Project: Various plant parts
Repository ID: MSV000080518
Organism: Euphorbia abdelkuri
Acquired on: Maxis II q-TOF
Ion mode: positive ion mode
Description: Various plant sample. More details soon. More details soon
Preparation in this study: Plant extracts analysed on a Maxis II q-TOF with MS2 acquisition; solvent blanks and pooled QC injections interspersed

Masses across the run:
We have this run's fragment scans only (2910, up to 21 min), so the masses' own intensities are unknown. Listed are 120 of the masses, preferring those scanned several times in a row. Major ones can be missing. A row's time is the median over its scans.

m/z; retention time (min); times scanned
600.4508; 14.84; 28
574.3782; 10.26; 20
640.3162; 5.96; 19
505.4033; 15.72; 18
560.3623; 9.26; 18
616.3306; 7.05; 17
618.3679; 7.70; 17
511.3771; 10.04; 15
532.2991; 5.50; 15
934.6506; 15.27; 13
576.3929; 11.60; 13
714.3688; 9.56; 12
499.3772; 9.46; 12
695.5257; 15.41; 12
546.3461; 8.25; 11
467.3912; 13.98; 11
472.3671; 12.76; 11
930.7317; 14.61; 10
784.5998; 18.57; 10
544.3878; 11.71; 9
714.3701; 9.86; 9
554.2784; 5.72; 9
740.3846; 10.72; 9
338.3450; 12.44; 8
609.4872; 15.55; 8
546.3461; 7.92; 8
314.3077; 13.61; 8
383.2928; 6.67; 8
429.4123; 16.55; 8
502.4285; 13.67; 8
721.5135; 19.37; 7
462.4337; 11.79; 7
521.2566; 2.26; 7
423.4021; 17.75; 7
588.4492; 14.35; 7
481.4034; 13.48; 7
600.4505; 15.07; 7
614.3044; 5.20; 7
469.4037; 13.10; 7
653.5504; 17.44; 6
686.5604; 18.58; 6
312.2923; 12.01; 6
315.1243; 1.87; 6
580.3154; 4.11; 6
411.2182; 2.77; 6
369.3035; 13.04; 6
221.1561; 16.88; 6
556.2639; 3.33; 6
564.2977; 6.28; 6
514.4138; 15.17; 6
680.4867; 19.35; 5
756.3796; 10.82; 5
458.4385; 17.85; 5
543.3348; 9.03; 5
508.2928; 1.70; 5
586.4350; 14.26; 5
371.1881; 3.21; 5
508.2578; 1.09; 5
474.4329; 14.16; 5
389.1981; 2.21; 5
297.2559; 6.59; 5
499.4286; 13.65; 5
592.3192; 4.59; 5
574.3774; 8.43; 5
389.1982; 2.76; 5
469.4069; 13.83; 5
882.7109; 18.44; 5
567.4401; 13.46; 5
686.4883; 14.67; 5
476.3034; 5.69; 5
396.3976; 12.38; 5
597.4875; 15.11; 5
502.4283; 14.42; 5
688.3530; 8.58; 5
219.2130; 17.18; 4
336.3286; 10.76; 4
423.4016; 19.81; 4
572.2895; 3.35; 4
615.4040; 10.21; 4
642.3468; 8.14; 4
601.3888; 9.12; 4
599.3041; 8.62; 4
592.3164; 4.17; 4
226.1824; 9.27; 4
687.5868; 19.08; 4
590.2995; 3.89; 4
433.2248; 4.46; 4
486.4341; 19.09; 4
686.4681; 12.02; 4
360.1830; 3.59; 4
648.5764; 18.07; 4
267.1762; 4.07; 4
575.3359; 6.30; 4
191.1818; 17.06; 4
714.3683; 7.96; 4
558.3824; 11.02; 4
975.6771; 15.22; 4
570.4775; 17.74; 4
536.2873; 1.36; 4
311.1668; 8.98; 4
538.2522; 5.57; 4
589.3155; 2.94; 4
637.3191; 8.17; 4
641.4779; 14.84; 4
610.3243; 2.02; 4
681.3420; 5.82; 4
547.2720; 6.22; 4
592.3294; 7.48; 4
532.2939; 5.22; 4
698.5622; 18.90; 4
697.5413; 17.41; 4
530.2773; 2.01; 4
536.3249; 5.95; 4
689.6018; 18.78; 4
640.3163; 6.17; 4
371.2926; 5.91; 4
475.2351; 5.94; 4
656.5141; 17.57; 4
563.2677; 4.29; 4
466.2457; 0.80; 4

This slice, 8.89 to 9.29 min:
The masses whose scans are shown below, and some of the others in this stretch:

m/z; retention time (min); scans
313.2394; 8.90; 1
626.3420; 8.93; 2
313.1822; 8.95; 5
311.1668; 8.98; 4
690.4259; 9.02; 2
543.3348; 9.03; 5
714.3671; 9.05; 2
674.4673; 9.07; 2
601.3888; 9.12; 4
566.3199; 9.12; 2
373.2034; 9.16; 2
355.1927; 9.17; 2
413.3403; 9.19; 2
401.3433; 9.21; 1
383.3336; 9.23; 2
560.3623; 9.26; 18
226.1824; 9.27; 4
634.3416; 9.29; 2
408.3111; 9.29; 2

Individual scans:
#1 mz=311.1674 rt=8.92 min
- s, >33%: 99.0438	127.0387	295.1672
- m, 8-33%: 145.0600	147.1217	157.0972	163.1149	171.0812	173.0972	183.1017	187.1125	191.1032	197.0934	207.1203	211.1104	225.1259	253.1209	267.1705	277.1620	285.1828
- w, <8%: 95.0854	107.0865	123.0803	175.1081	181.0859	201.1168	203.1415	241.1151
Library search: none. Formula candidates: C20H23O3+, score 0.12. Small ions: 107.0865 C8H11+.

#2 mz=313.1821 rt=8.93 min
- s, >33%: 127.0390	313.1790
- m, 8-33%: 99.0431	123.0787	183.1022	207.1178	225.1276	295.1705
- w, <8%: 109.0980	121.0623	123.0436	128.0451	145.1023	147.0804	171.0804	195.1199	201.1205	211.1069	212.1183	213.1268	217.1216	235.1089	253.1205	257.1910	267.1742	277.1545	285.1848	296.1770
Tentative composition C20H25O3+.
Peak assignments: 99.0431 C5H7O2+; 123.0436 C7H7O2+; 123.0787 C8H11O+; 127.0390 C6H7O3+; 145.1023 C11H13+; 147.0804 C10H11O+; 171.0804 C12H11O+; 183.1022 C10H15O3+; 207.1178 C16H15+; 213.1268 C15H17O+; 217.1216 C14H17O2+ (loss of C6H8O); 225.1276 C16H17O+ (loss of C4H8O2); 235.1089 C17H15O+; 253.1205 C17H17O2+ (loss of C3H8O); 257.1910 C18H25O+ (loss of C2O2); 267.1742 C19H23O+ (loss of CH2O2); 285.1848 C19H25O2+ (loss of CO); 313.1790 C20H25O3+ precursor

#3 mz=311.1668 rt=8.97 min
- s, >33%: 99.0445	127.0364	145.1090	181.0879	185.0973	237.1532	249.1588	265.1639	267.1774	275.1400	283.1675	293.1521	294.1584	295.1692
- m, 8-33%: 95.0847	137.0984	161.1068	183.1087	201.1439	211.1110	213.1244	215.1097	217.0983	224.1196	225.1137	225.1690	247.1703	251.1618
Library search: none. Formula: undetermined. Mass differences fit CO2 to 267.1774.

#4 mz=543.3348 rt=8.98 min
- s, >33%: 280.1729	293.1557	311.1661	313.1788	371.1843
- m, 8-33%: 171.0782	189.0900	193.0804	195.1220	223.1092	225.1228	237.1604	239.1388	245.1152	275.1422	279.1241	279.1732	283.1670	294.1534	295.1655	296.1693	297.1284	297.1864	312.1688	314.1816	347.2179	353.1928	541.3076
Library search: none. Formula: undetermined.

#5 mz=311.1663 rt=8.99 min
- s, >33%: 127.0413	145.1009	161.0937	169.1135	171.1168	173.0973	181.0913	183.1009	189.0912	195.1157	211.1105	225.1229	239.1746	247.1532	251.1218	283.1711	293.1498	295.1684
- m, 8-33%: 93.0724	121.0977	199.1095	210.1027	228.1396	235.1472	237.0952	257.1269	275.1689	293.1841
Tentative composition C20H23O3+. Some main peaks are unassigned, so the spectrum may be mixed.

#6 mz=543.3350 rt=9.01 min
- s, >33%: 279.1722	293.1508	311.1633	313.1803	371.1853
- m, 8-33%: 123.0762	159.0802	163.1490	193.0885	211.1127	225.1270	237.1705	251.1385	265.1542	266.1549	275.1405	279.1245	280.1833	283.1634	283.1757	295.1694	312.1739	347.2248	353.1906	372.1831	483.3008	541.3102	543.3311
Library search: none. Formula: undetermined. Small ions: 163.1490 C12H19+.

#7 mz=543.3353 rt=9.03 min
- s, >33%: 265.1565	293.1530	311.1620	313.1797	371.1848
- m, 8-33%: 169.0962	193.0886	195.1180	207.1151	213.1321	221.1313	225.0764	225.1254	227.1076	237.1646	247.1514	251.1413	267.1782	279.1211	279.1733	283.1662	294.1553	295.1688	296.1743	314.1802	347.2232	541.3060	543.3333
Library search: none. Formula: undetermined.

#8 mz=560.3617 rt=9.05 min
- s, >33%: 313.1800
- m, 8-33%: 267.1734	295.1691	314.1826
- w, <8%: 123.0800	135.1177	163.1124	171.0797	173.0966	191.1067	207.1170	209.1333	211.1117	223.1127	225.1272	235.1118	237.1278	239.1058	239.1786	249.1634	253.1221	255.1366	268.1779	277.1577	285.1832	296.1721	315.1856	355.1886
Tentative composition C32H50NO7+.
Peak assignments: 225.1272 C16H17O+; 267.1734 C19H23O+; 277.1577 C20H21O+; 313.1800 C20H25O3+

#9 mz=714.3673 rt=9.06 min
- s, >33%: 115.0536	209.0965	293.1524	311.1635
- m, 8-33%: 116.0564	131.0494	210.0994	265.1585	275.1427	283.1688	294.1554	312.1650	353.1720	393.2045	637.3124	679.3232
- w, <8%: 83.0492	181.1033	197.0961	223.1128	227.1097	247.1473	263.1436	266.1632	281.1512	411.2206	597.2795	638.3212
C42H52NO9+; most likely C42H48O9 as [M+NH4]+. No structure assigned.
Peak assignments: 83.0492 C5H7O+; 115.0536 C9H7+; 131.0494 C9H7O+; 197.0961 C14H13O+; 209.0965 C15H13O+; 223.1128 C16H15O+; 227.1097 C8H19O7+; 247.1473 C19H19+; 263.1436 C19H19O+; 265.1585 C19H21O+; 275.1427 C20H19O+; 281.1512 C19H21O2+; 283.1688 C19H23O2+; 293.1524 C20H21O2+; 311.1635 C20H23O3+; 353.1720 C22H25O4+; 393.2045 C25H29O4+; 597.2795 C37H41O7+; 637.3124 C40H45O7+ (loss of C2H7NO2); 679.3232 C42H47O8+ (loss of H2O + NH3)

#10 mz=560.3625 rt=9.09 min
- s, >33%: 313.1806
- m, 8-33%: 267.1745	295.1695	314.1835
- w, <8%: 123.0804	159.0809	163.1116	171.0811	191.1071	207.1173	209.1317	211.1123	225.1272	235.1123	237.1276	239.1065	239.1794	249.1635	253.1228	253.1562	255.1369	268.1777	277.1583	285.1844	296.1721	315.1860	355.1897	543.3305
Tentative composition C32H50NO7+.
Peak assignments: 225.1272 C16H17O+; 267.1745 C19H23O+; 277.1583 C20H21O+; 313.1806 C20H25O3+

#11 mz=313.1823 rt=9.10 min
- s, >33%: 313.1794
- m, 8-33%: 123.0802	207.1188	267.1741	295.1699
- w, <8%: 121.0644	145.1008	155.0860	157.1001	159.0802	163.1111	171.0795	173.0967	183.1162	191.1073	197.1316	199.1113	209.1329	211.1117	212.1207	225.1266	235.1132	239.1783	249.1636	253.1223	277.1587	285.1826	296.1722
Tentative composition C20H25O3+.
Peak assignments: 121.0644 C8H9O+; 123.0802 C8H11O+; 145.1008 C11H13+; 155.0860 C12H11+; 157.1001 C12H13+; 159.0802 C11H11O+; 163.1111 C11H15O+; 171.0795 C12H11O+; 173.0967 C12H13O+; 183.1162 C14H15+; 191.1073 C12H15O2+; 197.1316 C15H17+; 199.1113 C14H15O+; 207.1188 C16H15+; 209.1329 C16H17+; 211.1117 C15H15O+; 225.1266 C16H17O+ (loss of C4H8O2); 235.1132 C17H15O+; 239.1783 C18H23+ (loss of C2H2O3); 249.1636 C19H21+ (loss of CH2O2 + H2O); 253.1223 C17H17O2+ (loss of C3H8O); 267.1741 C19H23O+ (loss of CH2O2); 277.1587 C20H21O+ (loss of 2 H2O); 285.1826 C19H25O2+ (loss of CO); 313.1794 C20H25O3+ precursor

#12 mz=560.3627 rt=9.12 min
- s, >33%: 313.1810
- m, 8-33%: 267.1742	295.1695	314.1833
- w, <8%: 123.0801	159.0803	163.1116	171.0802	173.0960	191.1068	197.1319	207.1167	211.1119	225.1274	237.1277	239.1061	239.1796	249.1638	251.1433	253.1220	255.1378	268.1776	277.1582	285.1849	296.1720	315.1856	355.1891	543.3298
Tentative composition C32H50NO7+.
Peak assignments: 267.1742 C19H23O+; 277.1582 C20H21O+; 313.1810 C20H25O3+

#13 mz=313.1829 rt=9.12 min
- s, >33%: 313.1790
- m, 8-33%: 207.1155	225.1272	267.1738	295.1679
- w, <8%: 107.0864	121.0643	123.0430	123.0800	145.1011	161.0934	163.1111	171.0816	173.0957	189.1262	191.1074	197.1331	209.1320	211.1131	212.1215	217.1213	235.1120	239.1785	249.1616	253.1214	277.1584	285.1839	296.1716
Tentative composition C20H25O3+.
Peak assignments: 107.0864 C8H11+; 121.0643 C8H9O+; 123.0430 C7H7O2+; 123.0800 C8H11O+; 145.1011 C11H13+; 163.1111 C11H15O+; 171.0816 C12H11O+; 173.0957 C12H13O+; 189.1262 C13H17O+; 191.1074 C12H15O2+; 197.1331 C15H17+; 207.1155 C16H15+; 209.1320 C16H17+; 211.1131 C15H15O+; 217.1213 C14H17O2+ (loss of C6H8O); 225.1272 C16H17O+ (loss of C4H8O2); 235.1120 C17H15O+; 239.1785 C18H23+ (loss of C2H2O3); 249.1616 C19H21+ (loss of CH2O2 + H2O); 253.1214 C17H17O2+ (loss of C3H8O); 267.1738 C19H23O+ (loss of CH2O2); 277.1584 C20H21O+ (loss of 2 H2O); 285.1839 C19H25O2+ (loss of CO); 313.1790 C20H25O3+ precursor

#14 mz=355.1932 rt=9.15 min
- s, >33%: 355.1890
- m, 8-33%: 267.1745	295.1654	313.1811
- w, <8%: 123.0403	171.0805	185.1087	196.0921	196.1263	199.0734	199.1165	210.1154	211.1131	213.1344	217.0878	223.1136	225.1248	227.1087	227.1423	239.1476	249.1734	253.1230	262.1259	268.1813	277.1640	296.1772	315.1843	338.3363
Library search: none. Formula: undetermined. Mass differences fit C2H2O to 313.1811.

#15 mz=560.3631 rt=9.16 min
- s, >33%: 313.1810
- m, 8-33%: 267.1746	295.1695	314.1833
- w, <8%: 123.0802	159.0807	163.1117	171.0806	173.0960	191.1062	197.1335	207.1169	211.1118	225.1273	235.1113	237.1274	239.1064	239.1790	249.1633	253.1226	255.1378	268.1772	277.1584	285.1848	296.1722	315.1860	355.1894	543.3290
Tentative composition C32H50NO7+.
Peak assignments: 267.1746 C19H23O+; 277.1584 C20H21O+; 313.1810 C20H25O3+

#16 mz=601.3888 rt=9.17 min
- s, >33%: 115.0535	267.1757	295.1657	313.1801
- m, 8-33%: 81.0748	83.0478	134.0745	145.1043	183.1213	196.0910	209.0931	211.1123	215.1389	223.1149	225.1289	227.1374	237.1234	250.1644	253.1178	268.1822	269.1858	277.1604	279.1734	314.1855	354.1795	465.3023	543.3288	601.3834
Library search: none. Formula: undetermined.

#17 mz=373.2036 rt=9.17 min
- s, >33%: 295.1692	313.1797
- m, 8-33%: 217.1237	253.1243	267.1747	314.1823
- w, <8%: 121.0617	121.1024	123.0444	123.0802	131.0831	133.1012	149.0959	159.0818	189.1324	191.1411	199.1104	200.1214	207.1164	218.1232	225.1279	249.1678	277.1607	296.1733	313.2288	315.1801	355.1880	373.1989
C22H29O5+; most likely C22H28O5 as [M+H]+. No structure assigned.
Peak assignments: 123.0802 C8H11O+; 149.0959 C10H13O+; 159.0818 C11H11O+; 199.1104 C14H15O+; 217.1237 C14H17O2+; 225.1279 C16H17O+; 253.1243 C17H17O2+; 267.1747 C19H23O+; 277.1607 C20H21O+; 313.1797 C20H25O3+ (loss of C2H4O2); 355.1880 C22H27O4+ (loss of H2O); 373.1989 C22H29O5+ precursor

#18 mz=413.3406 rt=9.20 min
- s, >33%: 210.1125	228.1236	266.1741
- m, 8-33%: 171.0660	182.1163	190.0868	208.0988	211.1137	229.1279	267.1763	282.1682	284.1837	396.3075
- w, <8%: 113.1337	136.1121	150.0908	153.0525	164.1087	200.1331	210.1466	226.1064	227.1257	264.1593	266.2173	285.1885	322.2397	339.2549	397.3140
C23H45N2O4+; most likely C23H41NO4 as [M+NH4]+. No structure assigned.
Peak assignments: 136.1121 C9H14N+; 171.0660 C8H11O4+; 182.1163 C10H16NO2+; 190.0868 C11H12NO2+; 210.1125 C11H16NO3+; 226.1064 C11H16NO4+; 227.1257 C12H19O4+; 228.1236 C11H18NO4+; 284.1837 C15H26NO4+; 396.3075 C23H42NO4+ (loss of NH3)

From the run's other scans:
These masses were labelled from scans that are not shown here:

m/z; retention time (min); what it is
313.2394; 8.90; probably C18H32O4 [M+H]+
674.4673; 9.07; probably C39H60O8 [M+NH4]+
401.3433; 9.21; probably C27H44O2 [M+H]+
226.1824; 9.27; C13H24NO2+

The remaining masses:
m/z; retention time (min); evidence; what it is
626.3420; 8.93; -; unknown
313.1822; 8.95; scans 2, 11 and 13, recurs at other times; tentatively C20H25O3+ (perhaps background, or a peak's tail)
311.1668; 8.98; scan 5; tentatively C20H23O3+ (the spectrum may be mixed)
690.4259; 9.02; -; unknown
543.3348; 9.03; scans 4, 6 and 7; unknown
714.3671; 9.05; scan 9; probably C42H48O9 [M+NH4]+
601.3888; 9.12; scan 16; unknown
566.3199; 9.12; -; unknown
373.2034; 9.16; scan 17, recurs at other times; probably C22H28O5 [M+H]+ (perhaps background, or a peak's tail)
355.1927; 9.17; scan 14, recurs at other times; unknown (perhaps background, or a peak's tail)
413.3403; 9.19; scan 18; probably C23H41NO4 [M+NH4]+
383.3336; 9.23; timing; probably [M+H-H2O]+ of the molecule that gives 401.3433 (C27H44O2)
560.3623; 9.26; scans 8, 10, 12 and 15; tentatively C32H50NO7+
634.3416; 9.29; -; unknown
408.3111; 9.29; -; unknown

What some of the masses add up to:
- At 9.21 min, 2 masses probably come from one molecule, C27H44O2: 401.3433 [M+H]+ and 383.3336 [M+H-H2O]+.